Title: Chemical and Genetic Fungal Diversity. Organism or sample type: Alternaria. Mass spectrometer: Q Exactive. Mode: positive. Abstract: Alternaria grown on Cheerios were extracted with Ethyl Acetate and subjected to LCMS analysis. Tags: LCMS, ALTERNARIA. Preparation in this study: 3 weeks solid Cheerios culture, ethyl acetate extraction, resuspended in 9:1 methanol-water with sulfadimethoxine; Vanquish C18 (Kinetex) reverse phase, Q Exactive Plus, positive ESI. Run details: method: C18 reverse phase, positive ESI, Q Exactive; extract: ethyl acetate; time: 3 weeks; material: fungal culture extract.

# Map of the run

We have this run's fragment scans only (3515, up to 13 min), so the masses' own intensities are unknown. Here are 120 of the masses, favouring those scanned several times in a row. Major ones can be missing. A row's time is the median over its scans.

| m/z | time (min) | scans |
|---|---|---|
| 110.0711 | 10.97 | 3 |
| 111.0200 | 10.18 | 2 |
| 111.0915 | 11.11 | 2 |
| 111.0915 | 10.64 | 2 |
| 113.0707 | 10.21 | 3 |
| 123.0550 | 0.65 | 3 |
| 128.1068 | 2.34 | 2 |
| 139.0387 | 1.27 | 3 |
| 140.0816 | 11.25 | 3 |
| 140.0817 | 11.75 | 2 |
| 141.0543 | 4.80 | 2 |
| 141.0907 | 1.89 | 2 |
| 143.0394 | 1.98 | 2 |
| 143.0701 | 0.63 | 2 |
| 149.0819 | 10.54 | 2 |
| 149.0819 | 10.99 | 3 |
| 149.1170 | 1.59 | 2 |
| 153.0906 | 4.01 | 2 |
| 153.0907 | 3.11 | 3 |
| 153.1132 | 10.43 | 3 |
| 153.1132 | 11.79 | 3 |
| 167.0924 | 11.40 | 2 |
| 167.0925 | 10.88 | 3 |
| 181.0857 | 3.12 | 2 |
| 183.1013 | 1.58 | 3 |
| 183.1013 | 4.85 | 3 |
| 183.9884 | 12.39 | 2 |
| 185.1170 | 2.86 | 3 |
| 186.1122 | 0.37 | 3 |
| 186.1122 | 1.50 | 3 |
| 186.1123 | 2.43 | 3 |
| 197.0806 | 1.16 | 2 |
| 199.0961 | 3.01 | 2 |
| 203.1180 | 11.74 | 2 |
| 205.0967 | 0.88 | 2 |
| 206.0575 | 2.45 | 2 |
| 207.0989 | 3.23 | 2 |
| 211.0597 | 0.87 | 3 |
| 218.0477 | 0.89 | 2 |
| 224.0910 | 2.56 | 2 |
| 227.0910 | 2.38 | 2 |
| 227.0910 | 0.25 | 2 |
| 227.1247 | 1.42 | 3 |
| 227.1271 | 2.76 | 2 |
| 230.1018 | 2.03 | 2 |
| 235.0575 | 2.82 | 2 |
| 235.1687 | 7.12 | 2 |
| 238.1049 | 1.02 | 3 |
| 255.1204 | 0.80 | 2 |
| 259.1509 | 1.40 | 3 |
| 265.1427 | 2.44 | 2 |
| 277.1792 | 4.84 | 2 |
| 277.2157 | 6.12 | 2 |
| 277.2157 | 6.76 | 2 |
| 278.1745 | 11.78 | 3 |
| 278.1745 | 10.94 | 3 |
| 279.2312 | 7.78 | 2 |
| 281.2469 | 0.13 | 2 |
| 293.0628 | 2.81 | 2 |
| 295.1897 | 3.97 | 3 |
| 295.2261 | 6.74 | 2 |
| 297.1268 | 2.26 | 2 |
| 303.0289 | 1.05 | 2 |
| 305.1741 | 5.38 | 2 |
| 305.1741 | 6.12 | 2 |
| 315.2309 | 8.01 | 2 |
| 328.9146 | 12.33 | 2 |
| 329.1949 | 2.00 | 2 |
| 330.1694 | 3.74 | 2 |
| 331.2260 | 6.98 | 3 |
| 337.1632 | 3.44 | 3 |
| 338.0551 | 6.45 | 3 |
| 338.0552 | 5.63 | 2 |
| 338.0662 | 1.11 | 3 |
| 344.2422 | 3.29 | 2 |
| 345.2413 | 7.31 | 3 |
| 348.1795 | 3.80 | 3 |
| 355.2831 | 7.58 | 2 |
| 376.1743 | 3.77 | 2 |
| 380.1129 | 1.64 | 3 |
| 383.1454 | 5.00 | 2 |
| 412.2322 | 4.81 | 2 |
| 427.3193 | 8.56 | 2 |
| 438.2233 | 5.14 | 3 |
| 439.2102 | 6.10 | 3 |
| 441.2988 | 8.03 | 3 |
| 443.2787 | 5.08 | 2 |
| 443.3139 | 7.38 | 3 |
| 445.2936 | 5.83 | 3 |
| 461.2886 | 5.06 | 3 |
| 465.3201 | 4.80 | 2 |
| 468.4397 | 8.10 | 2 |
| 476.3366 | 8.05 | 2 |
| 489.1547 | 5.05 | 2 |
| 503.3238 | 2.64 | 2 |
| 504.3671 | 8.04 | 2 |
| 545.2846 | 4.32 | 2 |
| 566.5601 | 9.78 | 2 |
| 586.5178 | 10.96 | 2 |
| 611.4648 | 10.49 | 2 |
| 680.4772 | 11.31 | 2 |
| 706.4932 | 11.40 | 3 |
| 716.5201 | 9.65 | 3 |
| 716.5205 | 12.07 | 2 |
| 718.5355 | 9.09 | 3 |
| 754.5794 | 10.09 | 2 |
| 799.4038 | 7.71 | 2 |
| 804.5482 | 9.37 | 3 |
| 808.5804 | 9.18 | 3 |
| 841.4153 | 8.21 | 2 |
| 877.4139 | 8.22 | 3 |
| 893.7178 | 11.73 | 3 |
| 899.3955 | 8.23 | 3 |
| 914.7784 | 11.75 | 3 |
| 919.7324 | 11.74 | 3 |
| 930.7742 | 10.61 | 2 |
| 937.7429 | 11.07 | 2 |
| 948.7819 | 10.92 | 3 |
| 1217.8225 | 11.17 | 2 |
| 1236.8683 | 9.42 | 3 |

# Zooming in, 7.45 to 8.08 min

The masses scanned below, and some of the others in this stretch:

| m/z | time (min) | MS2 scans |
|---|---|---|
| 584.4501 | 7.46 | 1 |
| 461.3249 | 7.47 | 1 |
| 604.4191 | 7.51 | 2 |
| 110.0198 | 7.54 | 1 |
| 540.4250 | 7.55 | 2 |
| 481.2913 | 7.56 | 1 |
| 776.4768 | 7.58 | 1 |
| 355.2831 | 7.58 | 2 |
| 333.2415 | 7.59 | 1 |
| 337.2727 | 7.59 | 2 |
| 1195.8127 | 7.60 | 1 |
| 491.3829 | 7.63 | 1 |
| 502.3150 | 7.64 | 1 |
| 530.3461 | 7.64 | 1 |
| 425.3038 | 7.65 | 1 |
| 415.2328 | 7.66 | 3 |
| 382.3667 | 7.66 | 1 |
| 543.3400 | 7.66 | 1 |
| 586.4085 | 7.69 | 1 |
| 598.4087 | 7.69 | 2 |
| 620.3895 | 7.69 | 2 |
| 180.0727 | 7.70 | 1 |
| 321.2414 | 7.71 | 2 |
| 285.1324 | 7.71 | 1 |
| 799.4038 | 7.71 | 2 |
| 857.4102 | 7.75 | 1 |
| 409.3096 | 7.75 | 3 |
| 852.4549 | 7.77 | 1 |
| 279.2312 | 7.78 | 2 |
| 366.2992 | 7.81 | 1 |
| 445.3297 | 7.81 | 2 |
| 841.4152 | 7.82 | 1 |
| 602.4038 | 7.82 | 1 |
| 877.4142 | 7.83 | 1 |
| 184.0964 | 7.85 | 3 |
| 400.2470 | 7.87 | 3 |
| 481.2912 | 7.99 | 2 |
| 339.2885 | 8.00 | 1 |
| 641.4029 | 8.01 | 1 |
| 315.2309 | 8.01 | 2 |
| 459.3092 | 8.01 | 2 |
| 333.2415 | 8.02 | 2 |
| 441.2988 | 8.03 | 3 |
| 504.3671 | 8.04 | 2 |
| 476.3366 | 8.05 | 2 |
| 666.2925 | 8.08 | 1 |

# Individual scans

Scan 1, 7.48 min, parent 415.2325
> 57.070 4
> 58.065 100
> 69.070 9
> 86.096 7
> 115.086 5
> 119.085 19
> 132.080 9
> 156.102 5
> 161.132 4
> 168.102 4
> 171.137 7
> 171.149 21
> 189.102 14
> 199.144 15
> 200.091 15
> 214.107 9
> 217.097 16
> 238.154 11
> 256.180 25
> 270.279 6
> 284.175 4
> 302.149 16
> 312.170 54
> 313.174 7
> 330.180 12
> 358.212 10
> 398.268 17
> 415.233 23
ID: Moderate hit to Tentoxin, CC(C)CC1NC(=O)C(C)N(C)C(=O)CNC(=O)C(=Cc2ccccc2)N(C)C1=O; C22H30N4O4 as [M+H]+. The formula is firmer than the structure.
Peak assignments:
415.233 = precursor
358.212 = C20H28N3O3+ (loss of C2H3NO)
330.180 = C18H24N3O3+ (loss of C4H7NO)
312.170 = C18H22N3O2+ (loss of C4H9NO2)
302.149 = C16H20N3O3+ (loss of C6H11NO)
284.175 = C17H22N3O+ (loss of C5H9NO3)
256.180 = C16H22N3+ (loss of C6H9NO4)
238.154 = C12H20N3O2+ (loss of C10H11NO2)
217.097 = C12H13N2O2+ (loss of C10H18N2O2)
199.144 = C10H19N2O2+
189.102 = C11H13N2O+
171.149 = C9H19N2O+
132.080 = C9H10N+
115.086 = C5H11N2O+
86.096 = C5H12N+
69.070 = C5H9+
58.065 = C3H8N+

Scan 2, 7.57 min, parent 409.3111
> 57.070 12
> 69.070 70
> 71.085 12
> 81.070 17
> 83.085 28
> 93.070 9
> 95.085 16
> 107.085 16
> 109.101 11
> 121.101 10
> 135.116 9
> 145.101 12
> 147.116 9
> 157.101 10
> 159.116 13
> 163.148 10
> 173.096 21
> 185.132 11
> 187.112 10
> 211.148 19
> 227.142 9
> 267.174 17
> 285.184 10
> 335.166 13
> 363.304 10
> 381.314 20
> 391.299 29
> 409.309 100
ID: Ion formula C28H41O2+; adduct and structure open.
Peak assignments:
409.309 = precursor
391.299 = C28H39O+ (loss of H2O)
381.314 = C27H41O+ (loss of CO)
363.304 = C27H39+ (loss of CH2O2)
285.184 = C19H25O2+ (loss of C9H16)
267.174 = C19H23O+ (loss of C9H18O)
227.142 = C16H19O+ (loss of C12H22O)
211.148 = C16H19+ (loss of C12H22O2)
187.112 = C13H15O+
185.132 = C14H17+
173.096 = C12H13O+
163.148 = C12H19+
159.116 = C12H15+
157.101 = C12H13+
147.116 = C11H15+
145.101 = C11H13+
135.116 = C10H15+
121.101 = C9H13+
109.101 = C8H13+
107.085 = C8H11+
95.085 = C7H11+
93.070 = C7H9+
83.085 = C6H11+
81.070 = C6H9+
71.085 = C5H11+
69.070 = C5H9+
57.070 = C4H9+

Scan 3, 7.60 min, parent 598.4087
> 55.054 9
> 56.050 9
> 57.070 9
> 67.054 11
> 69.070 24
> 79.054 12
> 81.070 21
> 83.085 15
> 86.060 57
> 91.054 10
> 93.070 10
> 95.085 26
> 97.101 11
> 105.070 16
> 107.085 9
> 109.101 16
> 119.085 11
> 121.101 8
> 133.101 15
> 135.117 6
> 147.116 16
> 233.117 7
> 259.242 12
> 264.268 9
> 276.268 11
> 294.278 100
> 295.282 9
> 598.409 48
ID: Ion formula C36H56NO6+; adduct and structure open.
Peak assignments:
598.409 = precursor
294.278 = C19H36NO+
276.268 = C19H34N+
264.268 = C18H34N+
259.242 = C19H31+
233.117 = C14H17O3+
147.116 = C11H15+
135.117 = C10H15+
133.101 = C10H13+
121.101 = C9H13+
119.085 = C9H11+
109.101 = C8H13+
107.085 = C8H11+
105.070 = C8H9+
97.101 = C7H13+
95.085 = C7H11+
93.070 = C7H9+
91.054 = C7H7+
86.060 = C4H8NO+
83.085 = C6H11+
81.070 = C6H9+
79.054 = C6H7+
69.070 = C5H9+
67.054 = C5H7+
57.070 = C4H9+
56.050 = C3H6N+
55.054 = C4H7+

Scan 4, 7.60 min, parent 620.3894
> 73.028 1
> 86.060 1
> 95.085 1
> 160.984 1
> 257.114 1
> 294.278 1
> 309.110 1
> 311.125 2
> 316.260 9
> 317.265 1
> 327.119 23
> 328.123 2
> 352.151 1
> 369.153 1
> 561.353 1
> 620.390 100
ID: Ion formula C36H55NNaO6+; adduct and structure open. Another ion of the same compound would help confirm this.
Peak assignments:
620.390 = precursor
561.353 = C34H50NaO5+ (loss of C2H5NO)
352.151 = C19H23NNaO4+
327.119 = C17H20NaO5+
316.260 = C19H35NNaO+
311.125 = C17H20NaO4+
294.278 = C19H36NO+

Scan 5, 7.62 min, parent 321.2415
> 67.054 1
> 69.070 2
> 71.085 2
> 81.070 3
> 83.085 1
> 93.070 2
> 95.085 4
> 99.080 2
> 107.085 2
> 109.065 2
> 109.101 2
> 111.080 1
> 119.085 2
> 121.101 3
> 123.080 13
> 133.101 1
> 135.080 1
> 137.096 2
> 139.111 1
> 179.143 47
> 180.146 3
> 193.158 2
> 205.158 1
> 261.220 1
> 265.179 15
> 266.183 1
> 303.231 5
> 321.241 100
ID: Ion formula C20H33O3+; adduct and structure open.
Peak assignments:
321.241 = precursor
303.231 = C20H31O2+ (loss of H2O)
265.179 = C16H25O3+ (loss of C4H8)
179.143 = C12H19O+ (loss of C8H14O2)
123.080 = C8H11O+ (loss of C12H22O2)
121.101 = C9H13+
109.065 = C7H9O+
107.085 = C8H11+
95.085 = C7H11+
93.070 = C7H9+
81.070 = C6H9+
71.085 = C5H11+
69.070 = C5H9+

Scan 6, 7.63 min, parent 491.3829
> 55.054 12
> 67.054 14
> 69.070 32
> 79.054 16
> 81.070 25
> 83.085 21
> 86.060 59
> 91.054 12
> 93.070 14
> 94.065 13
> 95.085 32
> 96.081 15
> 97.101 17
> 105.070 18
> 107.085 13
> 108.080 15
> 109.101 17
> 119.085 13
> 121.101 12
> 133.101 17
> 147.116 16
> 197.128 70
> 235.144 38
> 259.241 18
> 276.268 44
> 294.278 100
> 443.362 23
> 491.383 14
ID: Ion formula C29H51N2O4+; adduct and structure open.
Peak assignments:
491.383 = precursor
443.362 = C28H47N2O2+ (loss of CH4O2)
294.278 = C19H36NO+ (loss of C10H15NO3)
276.268 = C19H34N+
259.241 = C19H31+
235.144 = C13H19N2O2+
197.128 = C10H17N2O2+
147.116 = C11H15+
133.101 = C10H13+
121.101 = C9H13+
119.085 = C9H11+
109.101 = C8H13+
108.080 = C7H10N+
107.085 = C8H11+
105.070 = C8H9+
97.101 = C7H13+
96.081 = C6H10N+
95.085 = C7H11+
94.065 = C6H8N+
93.070 = C7H9+
91.054 = C7H7+
86.060 = C4H8NO+
83.085 = C6H11+
81.070 = C6H9+
79.054 = C6H7+
69.070 = C5H9+
67.054 = C5H7+
55.054 = C4H7+

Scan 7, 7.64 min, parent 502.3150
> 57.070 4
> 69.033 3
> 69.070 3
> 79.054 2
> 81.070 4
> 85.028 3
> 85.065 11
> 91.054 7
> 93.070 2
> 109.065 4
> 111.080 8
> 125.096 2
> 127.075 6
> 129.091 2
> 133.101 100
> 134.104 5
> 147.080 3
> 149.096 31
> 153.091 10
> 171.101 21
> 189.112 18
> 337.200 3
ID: C29H40O6, [M+NH4]+: CCCc1ccc(C2OC(C(O)CO)C3OC(c4ccc(CCC)cc4)OC(CCC)C3O2)cc1 or an isomer (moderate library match).
Peak assignments:
189.112 = C9H17O4+
171.101 = C9H15O3+
153.091 = C9H13O2+
149.096 = C10H13O+
147.080 = C10H11O+
133.101 = C10H13+
109.065 = C7H9O+
91.054 = C7H7+
85.065 = C5H9O+
79.054 = C6H7+

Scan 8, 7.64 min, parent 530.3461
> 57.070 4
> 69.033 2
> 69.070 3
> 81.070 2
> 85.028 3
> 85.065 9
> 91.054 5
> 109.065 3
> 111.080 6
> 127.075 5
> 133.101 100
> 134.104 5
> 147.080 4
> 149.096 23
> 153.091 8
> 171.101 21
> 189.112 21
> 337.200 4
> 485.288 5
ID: Ion formula C31H48NO6+; adduct and structure open. Class: Benzene and substituted derivatives.
Peak assignments:
485.288 = C29H41O6+ (loss of C2H7N)
337.200 = C19H29O5+ (loss of C12H19NO)
189.112 = C9H17O4+
171.101 = C9H15O3+
153.091 = C9H13O2+
149.096 = C10H13O+
133.101 = C10H13+
127.075 = C7H11O2+
111.080 = C7H11O+
91.054 = C7H7+
85.065 = C5H9O+

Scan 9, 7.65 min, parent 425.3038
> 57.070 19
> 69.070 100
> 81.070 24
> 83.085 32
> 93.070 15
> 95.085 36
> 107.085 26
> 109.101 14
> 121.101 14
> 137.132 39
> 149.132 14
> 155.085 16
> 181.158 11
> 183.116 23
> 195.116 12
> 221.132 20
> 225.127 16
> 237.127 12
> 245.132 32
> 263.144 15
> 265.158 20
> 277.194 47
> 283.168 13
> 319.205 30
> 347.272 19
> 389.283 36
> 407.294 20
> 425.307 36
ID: Ion formula C28H41O3+; adduct and structure open.
Peak assignments:
425.307 = precursor
407.294 = C28H39O2+ (loss of H2O)
389.283 = C28H37O+ (loss of 2 H2O)
347.272 = C26H35+ (loss of C2H6O3)
283.168 = C19H23O2+ (loss of C9H18O)
277.194 = C21H25+ (loss of C7H16O3)
265.158 = C19H21O+ (loss of C9H20O2)
237.127 = C17H17O+ (loss of C11H24O2)
225.127 = C16H17O+
221.132 = C17H17+
195.116 = C15H15+
183.116 = C14H15+
181.158 = C12H21O+
155.085 = C12H11+
149.132 = C11H17+
137.132 = C10H17+
121.101 = C9H13+
109.101 = C8H13+
107.085 = C8H11+
95.085 = C7H11+
93.070 = C7H9+
83.085 = C6H11+
81.070 = C6H9+
69.070 = C5H9+
57.070 = C4H9+

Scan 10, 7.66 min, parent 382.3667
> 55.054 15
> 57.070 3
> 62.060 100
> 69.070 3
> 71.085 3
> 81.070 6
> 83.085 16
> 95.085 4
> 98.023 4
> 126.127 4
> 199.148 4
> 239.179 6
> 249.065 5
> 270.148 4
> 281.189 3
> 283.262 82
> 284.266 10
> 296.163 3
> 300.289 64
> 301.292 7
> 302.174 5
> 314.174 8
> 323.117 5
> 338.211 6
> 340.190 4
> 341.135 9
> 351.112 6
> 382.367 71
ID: Level 3: NAE 22:1 | C24H47NO2 | [M+H]+.
Peak assignments:
382.367 = precursor
300.289 = C18H38NO2+ (loss of C6H10)
283.262 = C18H35O2+ (loss of C6H13N)
126.127 = C8H16N+
95.085 = C7H11+
83.085 = C6H11+
81.070 = C6H9+
62.060 = C2H8NO+
55.054 = C4H7+

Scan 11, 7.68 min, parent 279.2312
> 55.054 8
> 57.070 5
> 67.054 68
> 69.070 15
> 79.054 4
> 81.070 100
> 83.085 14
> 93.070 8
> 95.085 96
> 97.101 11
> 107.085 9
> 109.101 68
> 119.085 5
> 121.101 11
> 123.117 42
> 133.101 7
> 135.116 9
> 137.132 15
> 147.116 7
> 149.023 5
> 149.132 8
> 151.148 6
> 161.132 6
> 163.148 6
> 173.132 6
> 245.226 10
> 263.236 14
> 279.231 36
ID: Ion formula C18H31O2+; adduct and structure open.
Peak assignments:
279.231 = precursor
163.148 = C12H19+ (loss of C6H12O2)
161.132 = C12H17+ (loss of C6H14O2)
151.148 = C11H19+ (loss of C7H12O2)
149.132 = C11H17+ (loss of C7H14O2)
147.116 = C11H15+ (loss of C7H16O2)
137.132 = C10H17+ (loss of C8H14O2)
135.116 = C10H15+ (loss of C8H16O2)
133.101 = C10H13+ (loss of C8H18O2)
123.117 = C9H15+ (loss of C9H16O2)
121.101 = C9H13+ (loss of C9H18O2)
119.085 = C9H11+ (loss of C9H20O2)
109.101 = C8H13+ (loss of C10H18O2)
107.085 = C8H11+ (loss of C10H20O2)
97.101 = C7H13+ (loss of C11H18O2)
95.085 = C7H11+ (loss of C11H20O2)
93.070 = C7H9+ (loss of C11H22O2)
83.085 = C6H11+ (loss of C12H20O2)
81.070 = C6H9+ (loss of C12H22O2)
79.054 = C6H7+
69.070 = C5H9+
67.054 = C5H7+
57.070 = C4H9+
55.054 = C4H7+

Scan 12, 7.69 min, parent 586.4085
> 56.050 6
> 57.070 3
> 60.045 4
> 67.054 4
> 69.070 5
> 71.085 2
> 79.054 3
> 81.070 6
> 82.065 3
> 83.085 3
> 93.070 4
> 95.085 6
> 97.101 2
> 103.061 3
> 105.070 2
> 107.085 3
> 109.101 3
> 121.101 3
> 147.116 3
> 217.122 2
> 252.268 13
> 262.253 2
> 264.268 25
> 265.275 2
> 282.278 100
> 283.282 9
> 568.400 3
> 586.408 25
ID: Ion formula C35H56NO6+; adduct and structure open.
Peak assignments:
586.408 = precursor
282.278 = C18H36NO+
264.268 = C18H34N+
252.268 = C17H34N+
95.085 = C7H11+
93.070 = C7H9+
81.070 = C6H9+
69.070 = C5H9+
60.045 = C2H6NO+
56.050 = C3H6N+

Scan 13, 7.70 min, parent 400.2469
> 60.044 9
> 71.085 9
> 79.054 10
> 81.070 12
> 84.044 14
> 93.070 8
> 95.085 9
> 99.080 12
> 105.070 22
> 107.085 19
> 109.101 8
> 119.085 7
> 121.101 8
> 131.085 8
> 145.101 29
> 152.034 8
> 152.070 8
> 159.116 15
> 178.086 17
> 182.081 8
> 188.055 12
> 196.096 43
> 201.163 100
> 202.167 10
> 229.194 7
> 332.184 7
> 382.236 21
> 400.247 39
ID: Formula C24H33NO4, ion [M+H]+. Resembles Altersetin (CC=CC=CC1C=CC2CC(C)CCC2C1(C)C(O)=C1C(=O)C(C(C)O)N=C1O) but not peak for peak; possibly an isomer. The spectrum does not separate it from CC=CC=CC1C=CC2CC(C)CCC2C1(C)C(=O)c1c(O)[nH]c(C(C)O)c1O. Compound class: Pyrrolines.
Peak assignments:
400.247 = precursor
382.236 = C24H32NO3+ (loss of H2O)
332.184 = C19H26NO4+ (loss of C5H8)
201.163 = C15H21+ (loss of C9H13NO4)
196.096 = C10H14NO3+
182.081 = C9H12NO3+
178.086 = C10H12NO2+
159.116 = C12H15+
152.070 = C8H10NO2+
152.034 = C7H6NO3+
145.101 = C11H13+
131.085 = C10H11+
121.101 = C9H13+
119.085 = C9H11+
109.101 = C8H13+
107.085 = C8H11+
105.070 = C8H9+
95.085 = C7H11+
93.070 = C7H9+
84.044 = C4H6NO+
81.070 = C6H9+
79.054 = C6H7+

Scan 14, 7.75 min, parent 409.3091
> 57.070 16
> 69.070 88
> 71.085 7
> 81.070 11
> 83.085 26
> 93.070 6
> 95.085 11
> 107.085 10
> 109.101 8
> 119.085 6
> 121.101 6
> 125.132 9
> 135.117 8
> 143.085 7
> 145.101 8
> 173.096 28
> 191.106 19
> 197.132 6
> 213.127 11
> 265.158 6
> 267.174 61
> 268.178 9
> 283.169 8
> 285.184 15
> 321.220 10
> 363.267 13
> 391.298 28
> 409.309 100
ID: Ion formula probably C28H41O2+.
Peak assignments:
409.309 = precursor
391.298 = C28H39O+ (loss of H2O)
363.267 = C26H35O+ (loss of C2H6O)
321.220 = C23H29O+ (loss of C5H12O)
285.184 = C19H25O2+ (loss of C9H16)
283.169 = C19H23O2+ (loss of C9H18)
267.174 = C19H23O+ (loss of C9H18O)
265.158 = C19H21O+ (loss of C9H20O)
213.127 = C15H17O+ (loss of C13H24O)
197.132 = C15H17+
191.106 = C12H15O2+
173.096 = C12H13O+
145.101 = C11H13+
143.085 = C11H11+
135.117 = C10H15+
125.132 = C9H17+
121.101 = C9H13+
119.085 = C9H11+
109.101 = C8H13+
107.085 = C8H11+
95.085 = C7H11+
93.070 = C7H9+
83.085 = C6H11+
81.070 = C6H9+
71.085 = C5H11+
69.070 = C5H9+
57.070 = C4H9+

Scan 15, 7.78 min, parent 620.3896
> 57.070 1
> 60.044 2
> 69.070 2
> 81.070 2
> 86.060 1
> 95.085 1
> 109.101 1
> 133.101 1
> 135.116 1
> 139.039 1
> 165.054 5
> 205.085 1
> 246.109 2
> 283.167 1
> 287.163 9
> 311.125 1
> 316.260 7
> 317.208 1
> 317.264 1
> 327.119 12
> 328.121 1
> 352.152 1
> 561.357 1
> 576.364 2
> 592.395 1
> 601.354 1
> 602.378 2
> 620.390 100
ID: Ion formula C36H55NNaO6+; adduct and structure open. Another ion of the same compound would help confirm this.
Peak assignments:
620.390 = precursor
592.395 = C35H55NNaO5+ (loss of CO)
576.364 = C34H51NNaO5+ (loss of C2H4O)
561.357 = C36H49O5+
352.152 = C19H23NNaO4+
327.119 = C17H20NaO5+
317.208 = C18H30NaO3+
316.260 = C19H35NNaO+
311.125 = C17H20NaO4+
287.163 = C18H23O3+
283.167 = C17H24NaO2+
246.109 = C12H17NNaO3+
205.085 = C12H13O3+
165.054 = C9H9O3+
139.039 = C7H7O3+
135.116 = C10H15+
133.101 = C10H13+
109.101 = C8H13+
95.085 = C7H11+
86.060 = C4H8NO+
81.070 = C6H9+
69.070 = C5H9+
60.044 = C2H6NO+
57.070 = C4H9+

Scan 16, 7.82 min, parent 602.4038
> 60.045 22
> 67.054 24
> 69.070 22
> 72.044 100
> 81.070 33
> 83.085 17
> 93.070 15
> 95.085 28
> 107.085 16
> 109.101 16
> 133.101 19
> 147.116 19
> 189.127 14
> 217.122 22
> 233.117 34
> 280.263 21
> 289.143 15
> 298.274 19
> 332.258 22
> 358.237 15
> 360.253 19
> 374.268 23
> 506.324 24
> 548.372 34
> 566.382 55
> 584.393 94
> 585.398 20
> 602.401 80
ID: Ion formula C35H56NO7+; adduct and structure open.
Peak assignments:
602.401 = precursor
584.393 = C35H54NO6+ (loss of H2O)
566.382 = C35H52NO5+ (loss of 2 H2O)
548.372 = C35H50NO4+ (loss of 3 H2O)
506.324 = C32H44NO4+
374.268 = C23H36NO3+
360.253 = C22H34NO3+
358.237 = C22H32NO3+
332.258 = C21H34NO2+
298.274 = C18H36NO2+
289.143 = C17H21O4+
280.263 = C18H34NO+
233.117 = C14H17O3+
217.122 = C14H17O2+
189.127 = C13H17O+
147.116 = C11H15+
133.101 = C10H13+
109.101 = C8H13+
107.085 = C8H11+
95.085 = C7H11+
93.070 = C7H9+
83.085 = C6H11+
81.070 = C6H9+
72.044 = C3H6NO+
69.070 = C5H9+
67.054 = C5H7+
60.045 = C2H6NO+

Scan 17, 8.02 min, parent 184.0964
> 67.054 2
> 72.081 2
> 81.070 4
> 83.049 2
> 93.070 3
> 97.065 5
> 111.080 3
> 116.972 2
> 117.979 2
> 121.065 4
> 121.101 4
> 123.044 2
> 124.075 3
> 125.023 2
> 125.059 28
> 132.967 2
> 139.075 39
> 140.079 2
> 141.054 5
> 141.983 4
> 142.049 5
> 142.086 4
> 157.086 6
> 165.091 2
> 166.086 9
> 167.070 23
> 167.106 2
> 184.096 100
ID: Ion formula C9H14NO3+; adduct and structure open.
Peak assignments:
184.096 = precursor
167.070 = C9H11O3+ (loss of NH3)
166.086 = C9H12NO2+ (loss of H2O)
157.086 = C8H13O3+ (loss of HCN)
142.086 = C7H12NO2+ (loss of C2H2O)
142.049 = C6H8NO3+ (loss of C3H6)
141.054 = C7H9O3+ (loss of C2H5N)
139.075 = C8H11O2+ (loss of CH3NO)
125.059 = C7H9O2+ (loss of C2H5NO)
125.023 = C6H5O3+ (loss of C3H9N)
124.075 = C7H10NO+ (loss of C2H4O2)
123.044 = C7H7O2+ (loss of C2H7NO)
121.065 = C8H9O+ (loss of CH5NO2)
111.080 = C7H11O+ (loss of C2H3NO2)
97.065 = C6H9O+ (loss of C3H5NO2)
93.070 = C7H9+ (loss of C2H5NO3)
83.049 = C5H7O+ (loss of C4H7NO2)
81.070 = C6H9+ (loss of C3H5NO3)
72.081 = C4H10N+ (loss of C5H4O3)
67.054 = C5H7+ (loss of C4H7NO3)

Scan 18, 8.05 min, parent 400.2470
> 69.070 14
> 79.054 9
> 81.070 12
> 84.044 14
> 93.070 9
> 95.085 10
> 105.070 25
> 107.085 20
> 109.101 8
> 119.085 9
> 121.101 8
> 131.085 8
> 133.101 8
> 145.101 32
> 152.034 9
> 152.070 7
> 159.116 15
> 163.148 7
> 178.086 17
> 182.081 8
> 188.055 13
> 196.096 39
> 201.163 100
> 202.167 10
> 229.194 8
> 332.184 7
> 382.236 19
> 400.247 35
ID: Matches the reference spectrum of Altersetin. Formula C24H33NO4, ion [M+H]+, structure C(=CC)C=CC1C=CC2CC(C)CCC2C1(C)C(O)=C1C(=O)C(C(C)O)N=C1O. The spectrum does not separate it from CC=CC=CC1C=CC2CC(C)CCC2C1(C)C(=O)c1c(O)[nH]c(C(C)O)c1O.
Peak assignments:
400.247 = precursor
382.236 = C24H32NO3+ (loss of H2O)
332.184 = C19H26NO4+ (loss of C5H8)
201.163 = C15H21+ (loss of C9H13NO4)
196.096 = C10H14NO3+
182.081 = C9H12NO3+
178.086 = C10H12NO2+
163.148 = C12H19+
159.116 = C12H15+
152.070 = C8H10NO2+
152.034 = C7H6NO3+
145.101 = C11H13+
133.101 = C10H13+
131.085 = C10H11+
121.101 = C9H13+
119.085 = C9H11+
109.101 = C8H13+
107.085 = C8H11+
105.070 = C8H9+
95.085 = C7H11+
93.070 = C7H9+
84.044 = C4H6NO+
81.070 = C6H9+
79.054 = C6H7+

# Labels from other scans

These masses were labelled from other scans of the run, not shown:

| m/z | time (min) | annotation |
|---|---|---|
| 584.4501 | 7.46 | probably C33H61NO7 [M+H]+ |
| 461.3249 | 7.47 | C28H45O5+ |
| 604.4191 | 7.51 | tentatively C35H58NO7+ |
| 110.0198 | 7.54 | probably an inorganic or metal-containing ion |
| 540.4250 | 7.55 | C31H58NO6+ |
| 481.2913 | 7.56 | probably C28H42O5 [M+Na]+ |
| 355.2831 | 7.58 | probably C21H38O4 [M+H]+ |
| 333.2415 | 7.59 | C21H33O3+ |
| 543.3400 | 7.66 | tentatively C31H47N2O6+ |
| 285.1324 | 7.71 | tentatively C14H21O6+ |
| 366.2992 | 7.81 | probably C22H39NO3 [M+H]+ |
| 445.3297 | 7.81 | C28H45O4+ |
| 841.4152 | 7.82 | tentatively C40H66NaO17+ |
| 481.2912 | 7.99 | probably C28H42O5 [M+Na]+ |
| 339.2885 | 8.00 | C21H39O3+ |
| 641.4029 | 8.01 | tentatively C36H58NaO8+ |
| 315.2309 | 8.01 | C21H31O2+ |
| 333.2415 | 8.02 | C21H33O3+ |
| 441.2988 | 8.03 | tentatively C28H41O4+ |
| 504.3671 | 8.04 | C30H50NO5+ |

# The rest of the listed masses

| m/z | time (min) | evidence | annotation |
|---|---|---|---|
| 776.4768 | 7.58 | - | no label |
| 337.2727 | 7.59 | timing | probably [M+H-H2O]+ of the molecule that gives 355.2831 (C21H38O4) |
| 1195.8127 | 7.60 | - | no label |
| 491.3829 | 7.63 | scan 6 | C29H51N2O4+ |
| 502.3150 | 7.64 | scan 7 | tentatively CCCc1ccc(C2OC(C(O)CO)C3OC(c4ccc(CCC)cc4)OC(CCC)C3O2)cc1 or an isomer, C29H40O6 [M+NH4]+ |
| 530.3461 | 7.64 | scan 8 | C31H48NO6+ |
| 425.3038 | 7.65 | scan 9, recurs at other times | C28H41O3+ (perhaps background, or a peak's tail) |
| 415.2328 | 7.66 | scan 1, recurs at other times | tentatively Tentoxin or an isomer, C22H30N4O4 [M+H]+ (perhaps background, or a peak's tail) |
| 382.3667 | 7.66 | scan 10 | NAE 22:1, C24H47NO2 [M+H]+ |
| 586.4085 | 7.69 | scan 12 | C35H56NO6+ |
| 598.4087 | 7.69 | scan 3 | C36H56NO6+ |
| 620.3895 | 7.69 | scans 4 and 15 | probably C36H55NNaO6+ |
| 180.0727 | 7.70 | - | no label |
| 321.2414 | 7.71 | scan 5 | C20H33O3+ |
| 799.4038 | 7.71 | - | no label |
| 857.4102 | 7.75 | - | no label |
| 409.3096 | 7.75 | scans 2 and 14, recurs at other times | C28H41O2+ (perhaps background, or a peak's tail) |
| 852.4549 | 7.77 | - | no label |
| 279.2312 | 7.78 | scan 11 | C18H31O2+ |
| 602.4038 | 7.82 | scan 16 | C35H56NO7+ |
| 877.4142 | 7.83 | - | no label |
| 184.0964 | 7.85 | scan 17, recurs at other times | C9H14NO3+ (perhaps background, or a peak's tail) |
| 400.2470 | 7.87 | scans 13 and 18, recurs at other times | putatively Altersetin or an isomer, C24H33NO4 [M+H]+ (perhaps background, or a peak's tail) |
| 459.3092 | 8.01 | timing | probably [M+H]+ of the molecule that gives 481.2912 (C28H42O5) |
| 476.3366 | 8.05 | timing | probably [M+NH4]+ of the molecule that gives 481.2912 (C28H42O5) |
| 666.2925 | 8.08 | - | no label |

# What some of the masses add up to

- At 7.58 min, 2 masses probably come from one molecule, C21H38O4: 355.2831 [M+H]+ and 337.2727 [M+H-H2O]+.
- At 7.99 min, 3 masses probably come from one molecule, C28H42O5: 481.2912 [M+Na]+, 459.3092 [M+H]+ and 476.3366 [M+NH4]+.